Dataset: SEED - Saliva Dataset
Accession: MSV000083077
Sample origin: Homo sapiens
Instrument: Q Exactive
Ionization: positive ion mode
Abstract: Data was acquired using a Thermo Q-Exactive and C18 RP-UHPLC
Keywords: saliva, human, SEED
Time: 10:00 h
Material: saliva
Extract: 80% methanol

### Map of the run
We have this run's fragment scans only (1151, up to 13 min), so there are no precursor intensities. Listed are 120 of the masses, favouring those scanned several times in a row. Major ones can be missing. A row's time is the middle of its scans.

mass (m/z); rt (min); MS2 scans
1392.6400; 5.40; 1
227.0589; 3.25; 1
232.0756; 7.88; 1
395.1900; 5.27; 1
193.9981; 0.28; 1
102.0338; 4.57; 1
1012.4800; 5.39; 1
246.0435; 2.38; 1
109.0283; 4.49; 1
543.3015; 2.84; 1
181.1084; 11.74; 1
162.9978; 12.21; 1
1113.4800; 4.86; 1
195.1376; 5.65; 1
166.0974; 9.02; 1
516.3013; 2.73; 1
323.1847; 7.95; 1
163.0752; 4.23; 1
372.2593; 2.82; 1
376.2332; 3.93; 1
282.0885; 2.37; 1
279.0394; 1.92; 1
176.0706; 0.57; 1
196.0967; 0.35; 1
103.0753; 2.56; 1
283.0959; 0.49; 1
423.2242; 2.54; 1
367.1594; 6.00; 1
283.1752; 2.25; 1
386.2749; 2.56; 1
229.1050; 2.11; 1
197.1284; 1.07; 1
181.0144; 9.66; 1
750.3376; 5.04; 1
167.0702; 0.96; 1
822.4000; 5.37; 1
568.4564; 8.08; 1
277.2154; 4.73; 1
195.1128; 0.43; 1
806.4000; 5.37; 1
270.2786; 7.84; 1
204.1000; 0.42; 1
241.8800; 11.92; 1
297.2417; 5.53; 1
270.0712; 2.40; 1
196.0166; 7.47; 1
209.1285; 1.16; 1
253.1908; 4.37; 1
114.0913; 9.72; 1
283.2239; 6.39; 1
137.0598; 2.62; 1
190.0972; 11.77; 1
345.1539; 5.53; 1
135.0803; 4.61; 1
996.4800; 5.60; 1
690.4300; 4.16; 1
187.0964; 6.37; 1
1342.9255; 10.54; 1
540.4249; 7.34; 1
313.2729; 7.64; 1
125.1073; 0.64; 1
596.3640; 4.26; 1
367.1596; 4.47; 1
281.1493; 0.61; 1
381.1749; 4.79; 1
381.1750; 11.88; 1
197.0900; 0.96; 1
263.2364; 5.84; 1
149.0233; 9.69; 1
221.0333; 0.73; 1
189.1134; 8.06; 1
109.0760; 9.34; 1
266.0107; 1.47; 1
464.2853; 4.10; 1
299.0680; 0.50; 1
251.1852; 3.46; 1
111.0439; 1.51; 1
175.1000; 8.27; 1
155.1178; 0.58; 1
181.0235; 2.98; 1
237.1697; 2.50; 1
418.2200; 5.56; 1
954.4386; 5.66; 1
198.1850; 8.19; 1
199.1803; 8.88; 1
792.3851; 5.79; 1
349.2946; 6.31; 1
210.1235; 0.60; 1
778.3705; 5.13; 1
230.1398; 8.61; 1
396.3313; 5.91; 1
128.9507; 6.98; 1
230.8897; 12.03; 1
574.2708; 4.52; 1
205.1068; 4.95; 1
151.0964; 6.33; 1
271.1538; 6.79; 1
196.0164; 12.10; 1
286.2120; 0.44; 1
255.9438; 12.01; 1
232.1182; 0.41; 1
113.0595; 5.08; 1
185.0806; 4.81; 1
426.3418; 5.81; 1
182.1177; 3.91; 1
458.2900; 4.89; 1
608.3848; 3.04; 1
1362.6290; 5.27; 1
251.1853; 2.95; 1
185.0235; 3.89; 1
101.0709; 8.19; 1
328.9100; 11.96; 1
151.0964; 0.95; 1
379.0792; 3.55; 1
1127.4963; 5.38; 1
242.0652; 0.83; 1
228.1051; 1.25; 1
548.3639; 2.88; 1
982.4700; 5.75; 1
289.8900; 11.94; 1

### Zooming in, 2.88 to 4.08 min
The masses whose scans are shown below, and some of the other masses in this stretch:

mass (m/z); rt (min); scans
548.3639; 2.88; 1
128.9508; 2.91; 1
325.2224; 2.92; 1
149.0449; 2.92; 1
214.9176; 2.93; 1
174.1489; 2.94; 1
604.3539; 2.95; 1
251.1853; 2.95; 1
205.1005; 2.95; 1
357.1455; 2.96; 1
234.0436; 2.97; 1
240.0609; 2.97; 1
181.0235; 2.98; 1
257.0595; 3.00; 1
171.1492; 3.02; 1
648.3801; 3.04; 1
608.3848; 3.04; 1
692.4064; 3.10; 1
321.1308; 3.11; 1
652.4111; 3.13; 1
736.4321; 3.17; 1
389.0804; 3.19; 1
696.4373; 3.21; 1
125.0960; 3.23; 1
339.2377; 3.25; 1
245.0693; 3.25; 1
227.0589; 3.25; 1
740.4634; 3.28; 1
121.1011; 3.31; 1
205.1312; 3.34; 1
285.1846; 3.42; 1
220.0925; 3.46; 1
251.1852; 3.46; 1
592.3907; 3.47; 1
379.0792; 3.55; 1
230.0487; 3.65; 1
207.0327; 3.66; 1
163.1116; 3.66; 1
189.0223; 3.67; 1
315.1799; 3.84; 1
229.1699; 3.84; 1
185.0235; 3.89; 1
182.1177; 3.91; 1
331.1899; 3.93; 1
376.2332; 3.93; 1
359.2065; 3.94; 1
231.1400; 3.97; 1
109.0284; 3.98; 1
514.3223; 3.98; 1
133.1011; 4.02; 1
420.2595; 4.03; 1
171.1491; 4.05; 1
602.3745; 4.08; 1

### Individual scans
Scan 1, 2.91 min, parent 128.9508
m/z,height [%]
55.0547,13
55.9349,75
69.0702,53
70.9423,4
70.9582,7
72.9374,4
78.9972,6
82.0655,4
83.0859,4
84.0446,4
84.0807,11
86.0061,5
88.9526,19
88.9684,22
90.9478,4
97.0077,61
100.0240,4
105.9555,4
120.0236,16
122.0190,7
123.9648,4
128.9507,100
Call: Reads as inorganic or metal-containing ion. Confidence 0.80.

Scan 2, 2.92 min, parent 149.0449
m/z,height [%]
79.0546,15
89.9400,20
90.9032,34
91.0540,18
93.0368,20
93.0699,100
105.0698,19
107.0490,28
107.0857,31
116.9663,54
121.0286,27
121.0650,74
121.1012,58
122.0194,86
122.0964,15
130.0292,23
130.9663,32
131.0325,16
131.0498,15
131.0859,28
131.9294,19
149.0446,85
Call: Low-mass fragments fit 79.0546 C6H7+.

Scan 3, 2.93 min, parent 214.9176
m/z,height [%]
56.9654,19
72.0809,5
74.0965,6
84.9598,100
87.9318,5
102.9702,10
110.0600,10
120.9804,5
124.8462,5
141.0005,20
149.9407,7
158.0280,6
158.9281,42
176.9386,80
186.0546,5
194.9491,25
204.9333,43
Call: Reads as inorganic or metal-containing ion. Confidence 0.80.

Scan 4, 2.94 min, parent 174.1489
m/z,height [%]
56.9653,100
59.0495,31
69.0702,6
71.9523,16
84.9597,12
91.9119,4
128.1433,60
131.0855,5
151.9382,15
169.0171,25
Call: Ion C9H20NO2+, likely [M+H]+ of C9H19NO2; structure open. Some main peaks are unassigned, so the spectrum may be mixed.

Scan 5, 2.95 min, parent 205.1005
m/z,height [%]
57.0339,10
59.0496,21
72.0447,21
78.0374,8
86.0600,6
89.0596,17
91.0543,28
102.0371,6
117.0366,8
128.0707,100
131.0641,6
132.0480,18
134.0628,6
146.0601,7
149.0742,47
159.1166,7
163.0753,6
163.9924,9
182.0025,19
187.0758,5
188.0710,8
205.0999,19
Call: Ion C8H17N2O2S+, likely [M+H]+ of C8H16N2O2S; structure open. Confidence 0.88. Class: Carboxylic acids and derivatives.
Ranked candidates for C8H16N2O2S [M+H]+: CCC(=O)NCCC(=O)NCCS (in silico) 0.10 | not listed 0.90
Fragment ions: m/z 57.0339 C3H5O+ | m/z 59.0496 C3H7O+ | m/z 72.0447 C3H6NO+ | m/z 78.0374 C2H8NS+ | m/z 86.0600 C4H8NO+ | m/z 91.0543 C7H7+ | m/z 102.0371 C4H8NS+ | m/z 117.0366 C5H9OS+ loss of C3H8N2O | m/z 128.0707 C6H10NO2+ loss of C2H7NS | m/z 131.0641 C5H11N2S+ loss of C3H6O2 | m/z 132.0480 C5H10NOS+ loss of C3H7NO | m/z 134.0628 C5H12NOS+ loss of C3H5NO | m/z 149.0742 C5H13N2OS+ loss of C3H4O | m/z 205.0999 precursor

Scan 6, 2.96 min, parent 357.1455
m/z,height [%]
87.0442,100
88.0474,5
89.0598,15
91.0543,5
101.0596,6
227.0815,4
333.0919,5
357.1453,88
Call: Formula candidates: C22H22NaO3+ 0.13; C14H26N2NaO5S+ 0.11. Low-mass fragments fit 101.0596 C5H9O2+, 89.0598 C4H9O2+, 87.0442 C4H7O2+.

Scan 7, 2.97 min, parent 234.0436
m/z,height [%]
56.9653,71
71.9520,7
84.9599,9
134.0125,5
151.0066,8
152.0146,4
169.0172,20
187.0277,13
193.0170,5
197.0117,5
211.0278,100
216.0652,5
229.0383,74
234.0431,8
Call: Likely calcium adduct ion: CaC10H12NO3+. Confidence 0.85.

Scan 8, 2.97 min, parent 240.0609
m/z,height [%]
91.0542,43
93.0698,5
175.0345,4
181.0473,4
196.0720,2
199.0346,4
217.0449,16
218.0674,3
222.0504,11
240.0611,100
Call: Losses from the precursor: H2O to 222.0504.

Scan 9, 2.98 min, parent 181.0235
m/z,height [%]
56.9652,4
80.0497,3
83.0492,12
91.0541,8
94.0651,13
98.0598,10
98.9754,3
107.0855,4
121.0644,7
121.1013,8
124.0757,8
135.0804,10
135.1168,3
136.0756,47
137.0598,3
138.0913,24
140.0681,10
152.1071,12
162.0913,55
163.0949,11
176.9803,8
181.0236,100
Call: No annotation.

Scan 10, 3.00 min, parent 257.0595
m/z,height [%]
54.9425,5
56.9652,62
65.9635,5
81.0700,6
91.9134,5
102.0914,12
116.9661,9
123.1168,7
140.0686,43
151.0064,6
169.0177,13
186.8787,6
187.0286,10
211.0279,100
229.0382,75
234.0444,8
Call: Low-mass fragments fit 81.0700 C6H9+.

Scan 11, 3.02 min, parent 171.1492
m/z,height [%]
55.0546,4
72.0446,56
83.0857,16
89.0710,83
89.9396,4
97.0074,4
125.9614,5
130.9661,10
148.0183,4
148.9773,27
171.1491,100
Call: Ion C9H19N2O+, likely [M+H]+ of C9H18N2O; structure open. Confidence 0.88.
Ranked candidates for C9H18N2O [M+H]+: 3-Cyclohexyl-1,1-dimethylurea, CN(C)C(=O)NC1CCCCC1 0.50 | not listed 0.50
Fragment ions: m/z 55.0546 C4H7+ | m/z 72.0446 C3H6NO+ loss of C6H13N | m/z 83.0857 C6H11+ loss of C3H8N2O | m/z 89.0710 C3H9N2O+ loss of C6H10 | m/z 171.1491 precursor

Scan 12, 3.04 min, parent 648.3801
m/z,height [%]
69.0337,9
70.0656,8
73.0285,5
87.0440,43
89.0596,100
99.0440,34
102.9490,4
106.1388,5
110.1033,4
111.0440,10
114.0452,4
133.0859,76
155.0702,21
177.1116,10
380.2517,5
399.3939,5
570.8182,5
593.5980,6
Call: Ion C28H58NO15+, likely [M+NH4]+ of C28H54O15; structure open. Confidence 0.80.
Fragment ions: m/z 69.0337 C4H5O+ | m/z 73.0285 C3H5O2+ | m/z 87.0440 C4H7O2+ | m/z 89.0596 C4H9O2+ | m/z 99.0440 C5H7O2+ | m/z 111.0440 C6H7O2+ | m/z 133.0859 C6H13O3+ | m/z 155.0702 C8H11O3+ | m/z 177.1116 C8H17O4+

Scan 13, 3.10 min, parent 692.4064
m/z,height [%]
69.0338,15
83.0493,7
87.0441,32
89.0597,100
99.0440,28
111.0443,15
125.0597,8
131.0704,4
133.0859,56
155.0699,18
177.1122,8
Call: Ion C30H62NO16+, likely [M+NH4]+ of C30H58O16; structure open. Confidence 0.96.
Fragment ions: m/z 69.0338 C4H5O+ | m/z 83.0493 C5H7O+ | m/z 87.0441 C4H7O2+ | m/z 89.0597 C4H9O2+ | m/z 99.0440 C5H7O2+ | m/z 111.0443 C6H7O2+ | m/z 125.0597 C7H9O2+ | m/z 131.0704 C6H11O3+ | m/z 133.0859 C6H13O3+ | m/z 155.0699 C8H11O3+ | m/z 177.1122 C8H17O4+

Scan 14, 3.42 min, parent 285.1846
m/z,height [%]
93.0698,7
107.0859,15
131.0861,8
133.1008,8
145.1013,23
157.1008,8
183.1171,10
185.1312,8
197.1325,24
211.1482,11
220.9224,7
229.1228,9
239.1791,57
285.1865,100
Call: Composition C19H25O2+; not identified further. Confidence 1.00.
Fragment ions: m/z 93.0698 C7H9+ | m/z 107.0859 C8H11+ | m/z 131.0861 C10H11+ | m/z 133.1008 C10H13+ | m/z 145.1013 C11H13+ | m/z 157.1008 C12H13+ | m/z 183.1171 C14H15+ | m/z 197.1325 C15H17+ loss of C4H8O2 | m/z 211.1482 C16H19+ loss of C3H6O2 | m/z 229.1228 C15H17O2+ loss of C4H8 | m/z 239.1791 C18H23+ loss of CH2O2 | m/z 285.1865 precursor

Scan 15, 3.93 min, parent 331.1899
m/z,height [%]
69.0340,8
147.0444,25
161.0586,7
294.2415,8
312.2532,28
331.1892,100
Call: Composition C20H27O4+; not identified further.

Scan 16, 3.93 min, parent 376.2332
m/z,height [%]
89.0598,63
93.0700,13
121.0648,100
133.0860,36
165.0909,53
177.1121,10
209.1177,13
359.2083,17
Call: Likely OCCOCCOCCOCCOCCOCCOc1ccccc1 (C18H30O7, [M+NH4]+). Confidence 0.78. Class: Phenol ethers.
Ranked candidates for C18H30O7 [M+NH4]+: OCCOCCOCCOCCOCCOCCOc1ccccc1 0.78 | not listed 0.22
Fragment ions: m/z 89.0598 C4H9O2+ from *CCOCCO | m/z 93.0700 C7H9+ | m/z 121.0648 C8H9O+ from *CCOc1ccccc1 | m/z 133.0860 C6H13O3+ from *CCOCCOCCO | m/z 165.0909 C10H13O2+ from *CCOCCOc1ccccc1 | m/z 177.1121 C8H17O4+ from *CCOCCOCCOCCO

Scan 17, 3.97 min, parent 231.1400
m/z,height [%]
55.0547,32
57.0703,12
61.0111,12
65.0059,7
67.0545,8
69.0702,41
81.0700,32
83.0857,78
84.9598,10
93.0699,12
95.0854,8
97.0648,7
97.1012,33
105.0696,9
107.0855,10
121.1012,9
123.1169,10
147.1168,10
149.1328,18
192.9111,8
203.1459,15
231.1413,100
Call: Composition C12H23O2S+; not identified further. Confidence 1.00.
Fragment ions: m/z 55.0547 C4H7+ | m/z 57.0703 C4H9+ | m/z 61.0111 C2H5S+ | m/z 65.0059 CH5OS+ | m/z 67.0545 C5H7+ | m/z 69.0702 C5H9+ | m/z 81.0700 C6H9+ | m/z 83.0857 C6H11+ | m/z 93.0699 C7H9+ | m/z 95.0854 C7H11+ | m/z 97.0648 C6H9O+ | m/z 97.1012 C7H13+ | m/z 105.0696 C8H9+ | m/z 107.0855 C8H11+ | m/z 121.1012 C9H13+ | m/z 123.1169 C9H15+ | m/z 147.1168 C11H15+ | m/z 149.1328 C11H17+ | m/z 203.1459 C11H23OS+ loss of CO | m/z 231.1413 precursor

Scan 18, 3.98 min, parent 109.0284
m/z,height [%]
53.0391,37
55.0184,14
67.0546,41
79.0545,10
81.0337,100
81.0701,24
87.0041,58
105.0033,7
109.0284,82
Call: [M+H-H2O]+ of C6H6O3; best candidate, uncertain: 5-Hydroxymethyl-2-furancarboxaldehyde, O=Cc1ccc(CO)o1. Confidence 0.54.
Ranked candidates: 5-Hydroxymethyl-2-furancarboxaldehyde, O=Cc1ccc(CO)o1 as [M+H-H2O]+ 0.54 | 1,4-benzoquinone, O=C1C=CC(=O)C=C1 as [M+H]+ 0.04 | not listed 0.42
Fragment ions: m/z 53.0391 C4H5+ loss of C2O2 | m/z 55.0184 C3H3O+ loss of C3H2O | m/z 81.0337 C5H5O+ loss of CO | m/z 109.0284 precursor

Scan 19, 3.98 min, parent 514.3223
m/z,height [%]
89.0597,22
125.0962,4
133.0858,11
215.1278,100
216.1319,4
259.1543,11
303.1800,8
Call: Ion C23H48NO11+, likely [M+NH4]+ of C23H44O11; structure open. Confidence 0.87.
Ranked candidates for C23H44O11 [M+NH4]+: O=C(O)CCCCCCCC(=O)OCCOCCOCCOCCOCCOCCOCCO (in silico) 0.15 | O=C(CCCCCCCC(=O)OCCOCCOCCOCCO)OCCOCCOCCO (in silico) 0.07 | not listed 0.78
Fragment ions: m/z 89.0597 C4H9O2+ | m/z 125.0962 C8H13O+ | m/z 133.0858 C6H13O3+ | m/z 215.1278 C11H19O4+ | m/z 259.1543 C13H23O5+

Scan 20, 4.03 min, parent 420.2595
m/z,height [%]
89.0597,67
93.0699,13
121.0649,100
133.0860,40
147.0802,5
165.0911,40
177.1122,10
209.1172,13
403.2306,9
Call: Likely OCCOCCOCCOCCOCCOCCOCCOc1ccccc1 (C20H34O8, [M+NH4]+). Confidence 0.78. Class: Phenol ethers.
Ranked candidates for C20H34O8 [M+NH4]+: OCCOCCOCCOCCOCCOCCOCCOc1ccccc1 0.78 | not listed 0.22
Fragment ions: m/z 89.0597 C4H9O2+ from *CCOCCO | m/z 93.0699 C7H9+ | m/z 121.0649 C8H9O+ from *CCOc1ccccc1 | m/z 133.0860 C6H13O3+ from *CCOCCOCCO | m/z 147.0802 C10H11O+ | m/z 165.0911 C10H13O2+ from *CCOCCOc1ccccc1 | m/z 177.1122 C8H17O4+ from *CCOCCOCCOCCO | m/z 209.1172 C12H17O3+ from *CCOCCOCCOc1ccccc1

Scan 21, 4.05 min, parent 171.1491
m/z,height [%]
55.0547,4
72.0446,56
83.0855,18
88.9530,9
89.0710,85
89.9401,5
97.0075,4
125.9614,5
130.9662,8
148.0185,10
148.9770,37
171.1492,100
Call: Ion C9H19N2O+, likely [M+H]+ of C9H18N2O; structure open. Confidence 0.88.
Ranked candidates for C9H18N2O [M+H]+: 3-Cyclohexyl-1,1-dimethylurea, CN(C)C(=O)NC1CCCCC1 0.49 | not listed 0.51
Fragment ions: m/z 55.0547 C4H7+ | m/z 72.0446 C3H6NO+ loss of C6H13N | m/z 83.0855 C6H11+ loss of C3H8N2O | m/z 89.0710 C3H9N2O+ loss of C6H10 | m/z 171.1492 precursor

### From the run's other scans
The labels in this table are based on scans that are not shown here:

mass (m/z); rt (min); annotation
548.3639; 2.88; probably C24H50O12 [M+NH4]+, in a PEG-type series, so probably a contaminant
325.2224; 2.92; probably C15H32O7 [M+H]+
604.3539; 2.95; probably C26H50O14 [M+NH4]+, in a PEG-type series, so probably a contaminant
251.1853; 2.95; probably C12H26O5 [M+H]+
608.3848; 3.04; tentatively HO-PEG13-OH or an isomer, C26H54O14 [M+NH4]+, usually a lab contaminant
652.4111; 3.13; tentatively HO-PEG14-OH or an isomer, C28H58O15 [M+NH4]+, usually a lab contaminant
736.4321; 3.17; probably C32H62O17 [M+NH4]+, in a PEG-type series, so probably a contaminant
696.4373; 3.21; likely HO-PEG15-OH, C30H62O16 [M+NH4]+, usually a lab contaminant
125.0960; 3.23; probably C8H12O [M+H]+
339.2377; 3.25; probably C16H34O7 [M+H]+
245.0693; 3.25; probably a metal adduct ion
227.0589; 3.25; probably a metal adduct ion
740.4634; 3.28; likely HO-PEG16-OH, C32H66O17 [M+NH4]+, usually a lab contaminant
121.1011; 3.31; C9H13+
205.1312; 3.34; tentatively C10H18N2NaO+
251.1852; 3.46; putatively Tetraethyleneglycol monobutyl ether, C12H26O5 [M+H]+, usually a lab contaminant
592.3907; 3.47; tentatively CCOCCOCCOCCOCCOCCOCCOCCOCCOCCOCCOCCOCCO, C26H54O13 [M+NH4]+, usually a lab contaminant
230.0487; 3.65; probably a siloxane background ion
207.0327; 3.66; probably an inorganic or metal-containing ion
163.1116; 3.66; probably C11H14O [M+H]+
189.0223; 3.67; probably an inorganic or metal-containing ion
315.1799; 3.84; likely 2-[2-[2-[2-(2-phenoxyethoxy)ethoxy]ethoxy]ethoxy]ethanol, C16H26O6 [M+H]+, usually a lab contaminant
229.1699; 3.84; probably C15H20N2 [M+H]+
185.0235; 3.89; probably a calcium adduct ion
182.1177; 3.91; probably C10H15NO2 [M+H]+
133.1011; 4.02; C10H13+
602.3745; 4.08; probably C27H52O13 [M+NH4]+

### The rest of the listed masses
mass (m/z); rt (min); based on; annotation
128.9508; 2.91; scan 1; probably an inorganic or metal-containing ion
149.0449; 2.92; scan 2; not assigned
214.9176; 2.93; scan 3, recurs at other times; probably an inorganic or metal-containing ion (perhaps background, or a peak's tail)
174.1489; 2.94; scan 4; probably C9H19NO2 [M+H]+ (the spectrum may be mixed)
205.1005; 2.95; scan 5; probably C8H16N2O2S [M+H]+
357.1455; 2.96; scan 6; not assigned
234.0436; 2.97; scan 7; probably a calcium adduct ion
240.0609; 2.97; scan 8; not assigned
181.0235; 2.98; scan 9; not assigned
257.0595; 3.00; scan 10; not assigned
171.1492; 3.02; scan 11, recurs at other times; probably C9H18N2O [M+H]+ (perhaps background, or a peak's tail)
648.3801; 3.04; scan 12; probably C28H54O15 [M+NH4]+, in a PEG-type series, so probably a contaminant
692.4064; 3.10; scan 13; probably C30H58O16 [M+NH4]+, in a PEG-type series, so probably a contaminant
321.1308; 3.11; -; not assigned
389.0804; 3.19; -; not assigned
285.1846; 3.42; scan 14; C19H25O2+
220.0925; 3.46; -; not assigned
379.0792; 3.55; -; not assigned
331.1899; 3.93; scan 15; probably C20H27O4+
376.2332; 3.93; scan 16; likely OCCOCCOCCOCCOCCOCCOc1ccccc1, C18H30O7 [M+NH4]+, usually a lab contaminant
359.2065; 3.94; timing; probably [M+H]+ of the molecule that gives 376.2332 (likely OCCOCCOCCOCCOCCOCCOc1ccccc1), usually a lab contaminant
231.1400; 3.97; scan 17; C12H23O2S+
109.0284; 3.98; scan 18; tentatively 5-Hydroxymethyl-2-furancarboxaldehyde, C6H6O3 [M+H-H2O]+
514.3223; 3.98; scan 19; probably C23H44O11 [M+NH4]+
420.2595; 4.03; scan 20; likely OCCOCCOCCOCCOCCOCCOCCOc1ccccc1, C20H34O8 [M+NH4]+, usually a lab contaminant
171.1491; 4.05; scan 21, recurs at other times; probably C9H18N2O [M+H]+ (perhaps background, or a peak's tail)

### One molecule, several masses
- At 3.93 min, 2 masses probably come from one molecule, likely OCCOCCOCCOCCOCCOCCOc1ccccc1 (C18H30O7), usually a lab contaminant: 376.2332 [M+NH4]+ and 359.2065 [M+H]+.